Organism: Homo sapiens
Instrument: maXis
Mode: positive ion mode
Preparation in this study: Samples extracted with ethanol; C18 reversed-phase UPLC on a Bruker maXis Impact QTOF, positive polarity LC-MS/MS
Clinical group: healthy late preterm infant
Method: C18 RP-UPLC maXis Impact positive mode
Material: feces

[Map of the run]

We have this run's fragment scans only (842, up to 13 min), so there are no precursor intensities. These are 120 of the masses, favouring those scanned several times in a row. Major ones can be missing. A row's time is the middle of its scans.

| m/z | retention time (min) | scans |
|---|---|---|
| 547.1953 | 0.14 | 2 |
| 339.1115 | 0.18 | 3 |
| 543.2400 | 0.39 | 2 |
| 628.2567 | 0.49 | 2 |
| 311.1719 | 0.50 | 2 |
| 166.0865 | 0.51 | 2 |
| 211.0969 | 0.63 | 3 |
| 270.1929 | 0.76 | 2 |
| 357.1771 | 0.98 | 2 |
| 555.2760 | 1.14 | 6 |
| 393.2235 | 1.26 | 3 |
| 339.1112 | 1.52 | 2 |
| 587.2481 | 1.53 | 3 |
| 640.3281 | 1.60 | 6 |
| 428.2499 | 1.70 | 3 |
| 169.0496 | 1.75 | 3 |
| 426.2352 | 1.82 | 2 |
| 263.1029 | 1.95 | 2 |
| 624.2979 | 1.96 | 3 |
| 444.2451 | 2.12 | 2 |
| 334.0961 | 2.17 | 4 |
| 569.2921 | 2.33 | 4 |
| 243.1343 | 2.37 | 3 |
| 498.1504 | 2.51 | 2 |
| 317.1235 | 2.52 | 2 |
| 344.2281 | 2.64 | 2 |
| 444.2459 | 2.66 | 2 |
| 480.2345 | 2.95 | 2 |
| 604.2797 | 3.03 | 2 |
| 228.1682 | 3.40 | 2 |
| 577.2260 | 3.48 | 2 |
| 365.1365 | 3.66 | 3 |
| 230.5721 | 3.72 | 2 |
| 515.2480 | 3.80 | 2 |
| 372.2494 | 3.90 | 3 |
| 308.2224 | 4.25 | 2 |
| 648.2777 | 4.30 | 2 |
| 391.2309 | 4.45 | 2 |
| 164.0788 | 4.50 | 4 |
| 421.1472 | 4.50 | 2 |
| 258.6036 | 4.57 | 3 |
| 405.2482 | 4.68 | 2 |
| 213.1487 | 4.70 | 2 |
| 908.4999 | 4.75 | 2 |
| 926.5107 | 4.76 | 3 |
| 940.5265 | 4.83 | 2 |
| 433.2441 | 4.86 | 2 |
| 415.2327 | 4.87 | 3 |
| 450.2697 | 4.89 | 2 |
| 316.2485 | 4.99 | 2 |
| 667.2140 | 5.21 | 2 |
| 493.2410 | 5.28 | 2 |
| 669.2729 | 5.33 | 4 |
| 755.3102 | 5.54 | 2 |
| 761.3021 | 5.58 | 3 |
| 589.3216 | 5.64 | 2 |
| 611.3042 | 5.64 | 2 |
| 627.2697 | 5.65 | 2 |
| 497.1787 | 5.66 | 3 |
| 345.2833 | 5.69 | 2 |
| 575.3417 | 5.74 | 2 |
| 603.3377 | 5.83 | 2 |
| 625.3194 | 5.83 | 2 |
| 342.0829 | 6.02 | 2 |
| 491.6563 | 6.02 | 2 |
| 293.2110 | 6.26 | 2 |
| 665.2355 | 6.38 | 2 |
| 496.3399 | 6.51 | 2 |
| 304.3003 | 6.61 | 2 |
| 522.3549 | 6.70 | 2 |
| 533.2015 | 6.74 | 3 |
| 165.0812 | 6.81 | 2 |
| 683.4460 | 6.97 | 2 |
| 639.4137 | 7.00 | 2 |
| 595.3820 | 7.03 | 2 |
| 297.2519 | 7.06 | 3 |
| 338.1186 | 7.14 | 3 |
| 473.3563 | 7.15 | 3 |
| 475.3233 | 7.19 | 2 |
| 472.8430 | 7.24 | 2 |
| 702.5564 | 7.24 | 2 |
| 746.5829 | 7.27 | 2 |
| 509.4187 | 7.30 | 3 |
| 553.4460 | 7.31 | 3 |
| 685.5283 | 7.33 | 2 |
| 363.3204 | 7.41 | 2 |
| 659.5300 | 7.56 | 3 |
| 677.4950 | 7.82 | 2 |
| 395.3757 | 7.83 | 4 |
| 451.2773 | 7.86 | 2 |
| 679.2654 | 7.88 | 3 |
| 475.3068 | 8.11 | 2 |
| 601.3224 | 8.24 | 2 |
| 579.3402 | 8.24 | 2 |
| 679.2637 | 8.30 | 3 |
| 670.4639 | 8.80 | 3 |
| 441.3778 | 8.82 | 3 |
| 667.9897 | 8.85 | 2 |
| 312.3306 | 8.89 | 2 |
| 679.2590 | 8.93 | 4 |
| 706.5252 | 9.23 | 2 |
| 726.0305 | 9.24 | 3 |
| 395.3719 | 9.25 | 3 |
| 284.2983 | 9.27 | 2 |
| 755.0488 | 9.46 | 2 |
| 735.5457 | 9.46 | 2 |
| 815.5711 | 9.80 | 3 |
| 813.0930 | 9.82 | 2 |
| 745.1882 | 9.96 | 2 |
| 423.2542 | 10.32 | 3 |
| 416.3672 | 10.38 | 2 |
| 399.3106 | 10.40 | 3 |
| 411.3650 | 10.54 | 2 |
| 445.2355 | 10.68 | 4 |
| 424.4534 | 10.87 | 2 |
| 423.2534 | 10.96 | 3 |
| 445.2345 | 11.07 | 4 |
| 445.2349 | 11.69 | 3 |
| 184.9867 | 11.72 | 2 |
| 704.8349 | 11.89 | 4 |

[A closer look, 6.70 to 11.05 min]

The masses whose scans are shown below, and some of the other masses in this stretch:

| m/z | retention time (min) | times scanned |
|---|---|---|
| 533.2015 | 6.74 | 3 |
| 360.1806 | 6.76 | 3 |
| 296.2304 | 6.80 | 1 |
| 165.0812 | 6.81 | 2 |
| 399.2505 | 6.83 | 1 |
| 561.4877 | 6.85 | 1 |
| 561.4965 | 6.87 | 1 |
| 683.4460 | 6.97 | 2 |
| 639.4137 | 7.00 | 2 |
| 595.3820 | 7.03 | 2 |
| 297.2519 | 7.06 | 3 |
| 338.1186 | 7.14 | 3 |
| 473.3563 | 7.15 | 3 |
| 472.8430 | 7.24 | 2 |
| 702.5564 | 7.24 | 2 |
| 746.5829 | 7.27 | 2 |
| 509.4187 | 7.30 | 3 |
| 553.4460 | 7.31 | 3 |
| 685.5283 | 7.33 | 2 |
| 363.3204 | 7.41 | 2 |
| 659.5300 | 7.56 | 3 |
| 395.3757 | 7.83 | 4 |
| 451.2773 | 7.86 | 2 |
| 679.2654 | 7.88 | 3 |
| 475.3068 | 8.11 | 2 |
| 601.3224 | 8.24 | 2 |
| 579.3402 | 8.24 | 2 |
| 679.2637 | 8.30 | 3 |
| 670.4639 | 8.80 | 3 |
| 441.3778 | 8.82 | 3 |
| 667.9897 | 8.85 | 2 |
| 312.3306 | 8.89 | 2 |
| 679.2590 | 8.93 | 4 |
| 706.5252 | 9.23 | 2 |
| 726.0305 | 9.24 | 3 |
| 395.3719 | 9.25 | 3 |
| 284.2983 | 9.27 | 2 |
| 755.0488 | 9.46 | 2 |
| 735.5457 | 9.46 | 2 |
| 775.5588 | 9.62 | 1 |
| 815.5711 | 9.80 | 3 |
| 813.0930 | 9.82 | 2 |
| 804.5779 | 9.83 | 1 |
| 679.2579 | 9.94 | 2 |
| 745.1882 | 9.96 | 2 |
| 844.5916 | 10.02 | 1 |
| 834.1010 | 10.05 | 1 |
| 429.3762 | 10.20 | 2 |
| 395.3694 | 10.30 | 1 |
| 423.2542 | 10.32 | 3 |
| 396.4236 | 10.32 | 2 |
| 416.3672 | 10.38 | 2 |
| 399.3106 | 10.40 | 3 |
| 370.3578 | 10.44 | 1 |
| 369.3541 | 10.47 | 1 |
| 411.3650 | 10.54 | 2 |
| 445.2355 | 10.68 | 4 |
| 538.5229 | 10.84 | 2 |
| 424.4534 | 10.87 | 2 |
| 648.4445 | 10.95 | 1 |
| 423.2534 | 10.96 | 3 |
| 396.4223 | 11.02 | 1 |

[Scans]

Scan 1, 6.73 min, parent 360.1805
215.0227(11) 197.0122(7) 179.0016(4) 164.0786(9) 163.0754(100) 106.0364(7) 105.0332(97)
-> Tentatively Di(propylene glycol) dibenzoate, CC(COCC(C)OC(=O)c1ccccc1)OC(=O)c1ccccc1 (C20H22O5, [M+NH4]+). Confidence 0.62.
Annotated peaks: 163.0754 = C10H11O2+ (loss of C10H15NO3); 105.0332 = C7H5O+
Structure candidates for C20H22O5 [M+NH4]+, most likely first: Di(propylene glycol) dibenzoate, CC(COCC(C)OC(=O)c1ccccc1)OC(=O)c1ccccc1 (0.62); 2-(2-benzoyloxypropoxy)propyl benzoate, CC(COC(=O)c1ccccc1)OCC(C)OC(=O)c1ccccc1 (0.14); 2-(1-benzoyloxypropan-2-yloxy)propyl benzoate, CC(COC(=O)c1ccccc1)OC(C)COC(=O)c1ccccc1 (0.06); 3-(3-benzoyloxypropoxy)propyl benzoate, O=C(OCCCOCCCOC(=O)c1ccccc1)c1ccccc1 (0.04); none of these (0.14)

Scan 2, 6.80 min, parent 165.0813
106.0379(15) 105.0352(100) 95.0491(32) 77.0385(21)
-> No confident match or formula.

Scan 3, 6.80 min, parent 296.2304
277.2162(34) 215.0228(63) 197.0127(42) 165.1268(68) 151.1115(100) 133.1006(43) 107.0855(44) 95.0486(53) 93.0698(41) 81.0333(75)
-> A weak lead: FA 18:3;O, C18H30O3, [M+H]+. What was isolated is the M+1 isotope of that ion. Confidence 0.66.

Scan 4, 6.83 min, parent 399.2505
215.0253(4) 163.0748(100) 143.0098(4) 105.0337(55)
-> Tentatively Tri(butoxyethyl)phosphate, CCCCOCCOP(=O)(OCCOCCCC)OCCOCCCC (C18H39O7P, [M+H]+). Confidence 0.70. Likely class: Organic phosphoric acids and derivatives. A better scan would help confirm this.
Annotated peaks: 163.0748 = C10H11O2+; 105.0337 = C7H5O+
Structure candidates for C18H39O7P [M+H]+, most likely first: Tri(butoxyethyl)phosphate, CCCCOCCOP(=O)(OCCOCCCC)OCCOCCCC (0.75); tris[1-(2-methylpropoxy)ethyl] phosphate, CC(C)COC(C)OP(=O)(OC(C)OCC(C)C)OC(C)OCC(C)C (0.03); tris[2-(2-methylpropoxy)ethyl] phosphate, CC(C)COCCOP(=O)(OCCOCC(C)C)OCCOCC(C)C (0.03); none of these (0.19)

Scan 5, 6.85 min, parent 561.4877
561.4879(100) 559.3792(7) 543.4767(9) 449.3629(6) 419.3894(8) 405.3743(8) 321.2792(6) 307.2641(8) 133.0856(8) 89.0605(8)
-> Best ion formula, uncertain: C36H65O4+. Confidence 0.87.
Annotated peaks: 561.4879 = C36H65O4+ precursor; 543.4767 = C36H63O3+ (loss of H2O); 449.3629 = C28H49O4+ (loss of C8H16); 419.3894 = C28H51O2+ (loss of C8H14O2); 321.2792 = C21H37O2+; 307.2641 = C20H35O2+

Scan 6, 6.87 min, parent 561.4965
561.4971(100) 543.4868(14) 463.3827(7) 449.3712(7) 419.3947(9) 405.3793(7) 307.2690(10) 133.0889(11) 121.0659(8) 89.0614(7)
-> No confident match or formula.

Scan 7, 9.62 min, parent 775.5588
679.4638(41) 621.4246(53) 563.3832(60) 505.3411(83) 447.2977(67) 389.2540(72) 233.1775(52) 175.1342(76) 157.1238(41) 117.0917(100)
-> Unknown.

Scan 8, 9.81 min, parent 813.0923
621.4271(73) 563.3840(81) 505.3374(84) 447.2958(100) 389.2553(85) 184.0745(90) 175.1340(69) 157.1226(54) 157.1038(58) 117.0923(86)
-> Low-mass fragments fit 157.1226 C9H17O2+.

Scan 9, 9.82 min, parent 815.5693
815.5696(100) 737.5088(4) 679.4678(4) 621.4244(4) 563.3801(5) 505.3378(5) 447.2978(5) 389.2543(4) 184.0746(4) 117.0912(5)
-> Low-mass fragments fit 117.0912 C6H13O2+.

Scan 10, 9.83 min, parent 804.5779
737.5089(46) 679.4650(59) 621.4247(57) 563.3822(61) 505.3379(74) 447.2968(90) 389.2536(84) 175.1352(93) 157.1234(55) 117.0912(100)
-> Low-mass fragments fit 117.0912 C6H13O2+.

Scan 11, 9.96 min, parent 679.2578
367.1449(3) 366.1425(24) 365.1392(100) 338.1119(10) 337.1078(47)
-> Ranked ion formulas (unconfirmed): C31H44NaO15+, score 0.59. If right, neutral C31H44O15, [M+Na]+. Assuming C31H44NaO15+: peaks explained: 365.1392 C22H21O5+, 337.1078 C20H17O5+.

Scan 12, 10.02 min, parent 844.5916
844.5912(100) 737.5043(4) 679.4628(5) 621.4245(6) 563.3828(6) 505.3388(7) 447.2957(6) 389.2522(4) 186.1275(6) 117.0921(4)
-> Unknown.

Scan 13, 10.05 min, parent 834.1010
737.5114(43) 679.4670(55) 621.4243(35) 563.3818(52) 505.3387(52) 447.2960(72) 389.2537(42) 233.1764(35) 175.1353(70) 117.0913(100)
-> Low-mass fragments fit 117.0913 C6H13O2+.

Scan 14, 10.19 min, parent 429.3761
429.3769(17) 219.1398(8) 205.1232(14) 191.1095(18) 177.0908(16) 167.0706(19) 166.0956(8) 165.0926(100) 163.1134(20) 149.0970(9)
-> Low-mass fragments fit 167.0706 C9H11O3+.

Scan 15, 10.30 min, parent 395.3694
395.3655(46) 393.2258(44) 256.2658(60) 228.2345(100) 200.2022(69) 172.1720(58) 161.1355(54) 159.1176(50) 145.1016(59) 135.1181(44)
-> Best ion formula, uncertain: C29H47+. A better scan would help confirm this. Some main peaks are unassigned, so the spectrum may be mixed.

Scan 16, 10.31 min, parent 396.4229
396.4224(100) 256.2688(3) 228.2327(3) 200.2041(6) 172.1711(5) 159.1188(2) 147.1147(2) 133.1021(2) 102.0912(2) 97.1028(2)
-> Low-mass fragments fit 102.0912 C5H12NO+.

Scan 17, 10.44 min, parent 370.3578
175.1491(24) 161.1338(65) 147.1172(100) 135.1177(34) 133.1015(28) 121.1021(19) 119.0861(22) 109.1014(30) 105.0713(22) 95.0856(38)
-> Low-mass fragments fit 147.1172 C11H15+, 133.1015 C10H13+, 109.1014 C8H13+, 95.0856 C7H11+.

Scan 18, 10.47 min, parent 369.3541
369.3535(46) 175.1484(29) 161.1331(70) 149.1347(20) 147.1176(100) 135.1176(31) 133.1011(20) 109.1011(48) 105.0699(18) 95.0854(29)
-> Ion C27H45+, likely [M+H-2H2O]+ of C27H48O2; structure open. Confidence 0.84.
Annotated peaks: 369.3535 = C27H45+ precursor; 175.1484 = C13H19+ (loss of C14H26); 161.1331 = C12H17+; 147.1176 = C11H15+; 135.1176 = C10H15+; 133.1011 = C10H13+; 109.1011 = C8H13+; 105.0699 = C8H9+; 95.0854 = C7H11+
Structure candidates for C27H48O2 [M+H-2H2O]+, most likely first: 5-beta-cholestan-3-beta,6-beta-diol, CC(C)CCCC(C)C1CCC2C3CC(O)C4CC(O)CCC4(C)C3CCC12C (0.13); CC(C)CCCC(C)C1CCC2C3CCC4CC(O)CC(O)C4(C)C3CCC12C (0.06); 5beta-cholestane-3alpha,7alpha-diol, CC(C)CCCC(C)C1CCC2C3C(O)CC4CC(O)CCC4(C)C3CCC12C (0.05); 5alpha-Hydroxycholesterol, CC(C)CCCC(C)C1CCC2C3CCC4(O)CC(O)CCC4(C)C3CCC12C (0.05); none of these (0.71)

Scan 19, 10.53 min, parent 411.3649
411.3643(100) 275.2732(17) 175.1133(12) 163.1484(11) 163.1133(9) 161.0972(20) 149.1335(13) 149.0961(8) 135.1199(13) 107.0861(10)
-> Low-mass fragments fit 163.1484 C12H19+, 149.0961 C10H13O+, 107.0861 C8H11+.

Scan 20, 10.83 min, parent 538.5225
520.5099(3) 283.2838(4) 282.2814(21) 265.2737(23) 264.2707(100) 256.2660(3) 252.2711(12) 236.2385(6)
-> Best ion formula, uncertain: C34H68NO3+. The call may need more than this one scan.

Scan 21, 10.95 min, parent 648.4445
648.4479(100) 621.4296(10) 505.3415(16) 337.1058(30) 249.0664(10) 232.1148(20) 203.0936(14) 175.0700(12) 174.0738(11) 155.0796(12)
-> No confident match or formula.

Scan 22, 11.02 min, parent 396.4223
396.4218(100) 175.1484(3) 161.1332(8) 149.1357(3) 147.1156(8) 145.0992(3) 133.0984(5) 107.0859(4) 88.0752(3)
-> Best ion formula, uncertain: C26H54NO+. A better scan would help confirm this.

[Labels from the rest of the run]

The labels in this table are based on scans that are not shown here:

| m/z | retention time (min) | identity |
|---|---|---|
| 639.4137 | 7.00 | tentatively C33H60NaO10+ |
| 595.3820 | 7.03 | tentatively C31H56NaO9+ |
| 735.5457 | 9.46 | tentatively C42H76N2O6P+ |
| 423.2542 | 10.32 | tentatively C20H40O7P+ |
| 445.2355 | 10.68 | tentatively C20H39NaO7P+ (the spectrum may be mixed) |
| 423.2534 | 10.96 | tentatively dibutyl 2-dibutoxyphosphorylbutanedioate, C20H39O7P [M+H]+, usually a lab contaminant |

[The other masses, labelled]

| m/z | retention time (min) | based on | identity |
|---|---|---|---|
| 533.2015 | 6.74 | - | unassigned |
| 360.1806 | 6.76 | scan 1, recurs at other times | tentatively Di(propylene glycol) dibenzoate, C20H22O5 [M+NH4]+, usually a lab contaminant (perhaps background, or a peak's tail) |
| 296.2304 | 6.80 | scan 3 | perhaps an isotope peak of C18H31O3+ |
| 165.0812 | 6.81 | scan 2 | unassigned |
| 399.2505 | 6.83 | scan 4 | tentatively Tri(butoxyethyl)phosphate, C18H39O7P [M+H]+, usually a lab contaminant |
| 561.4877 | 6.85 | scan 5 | tentatively C36H65O4+ |
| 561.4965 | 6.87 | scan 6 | unassigned |
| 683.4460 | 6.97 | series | probably a PEG-type polymer or detergent, in a series with steps of C2H4O |
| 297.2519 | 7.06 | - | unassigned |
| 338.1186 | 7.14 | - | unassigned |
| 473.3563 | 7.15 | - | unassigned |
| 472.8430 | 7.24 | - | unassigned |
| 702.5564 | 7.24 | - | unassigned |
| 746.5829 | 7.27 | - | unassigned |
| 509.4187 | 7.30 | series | probably a PEG-type polymer or detergent, in a series with steps of C2H4O |
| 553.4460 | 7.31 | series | probably a PEG-type polymer or detergent, in a series with steps of C2H4O |
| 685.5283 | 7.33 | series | probably a PEG-type polymer or detergent, in a series with steps of C2H4O |
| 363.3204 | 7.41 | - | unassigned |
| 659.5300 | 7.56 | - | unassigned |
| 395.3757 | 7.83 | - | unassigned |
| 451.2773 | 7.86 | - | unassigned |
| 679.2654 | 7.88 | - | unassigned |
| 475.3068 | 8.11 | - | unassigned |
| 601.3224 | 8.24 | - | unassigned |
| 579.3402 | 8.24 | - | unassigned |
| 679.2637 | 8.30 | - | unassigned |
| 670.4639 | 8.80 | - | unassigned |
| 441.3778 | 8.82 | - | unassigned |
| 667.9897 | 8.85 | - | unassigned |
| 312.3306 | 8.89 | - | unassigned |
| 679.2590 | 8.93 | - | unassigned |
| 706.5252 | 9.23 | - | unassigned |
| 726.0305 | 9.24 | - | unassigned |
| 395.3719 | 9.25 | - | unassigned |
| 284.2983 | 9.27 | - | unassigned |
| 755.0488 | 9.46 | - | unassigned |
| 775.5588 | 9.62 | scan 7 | unassigned |
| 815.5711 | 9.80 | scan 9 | unassigned |
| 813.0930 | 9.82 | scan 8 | unassigned |
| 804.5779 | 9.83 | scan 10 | unassigned |
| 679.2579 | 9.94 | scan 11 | unassigned |
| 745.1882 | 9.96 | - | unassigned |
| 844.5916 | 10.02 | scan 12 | unassigned |
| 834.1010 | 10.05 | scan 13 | unassigned |
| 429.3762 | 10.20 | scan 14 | unassigned |
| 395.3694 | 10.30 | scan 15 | tentatively C29H47+ (the spectrum may be mixed) |
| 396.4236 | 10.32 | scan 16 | unassigned |
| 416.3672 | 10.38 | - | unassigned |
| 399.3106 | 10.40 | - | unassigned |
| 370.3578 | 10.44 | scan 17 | unassigned |
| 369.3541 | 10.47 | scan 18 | probably C27H48O2 [M+H-2H2O]+ |
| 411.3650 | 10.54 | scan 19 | unassigned |
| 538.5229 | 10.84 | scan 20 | tentatively C34H68NO3+ |
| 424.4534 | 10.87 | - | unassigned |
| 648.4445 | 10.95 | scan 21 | unassigned |
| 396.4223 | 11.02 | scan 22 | tentatively C26H54NO+ |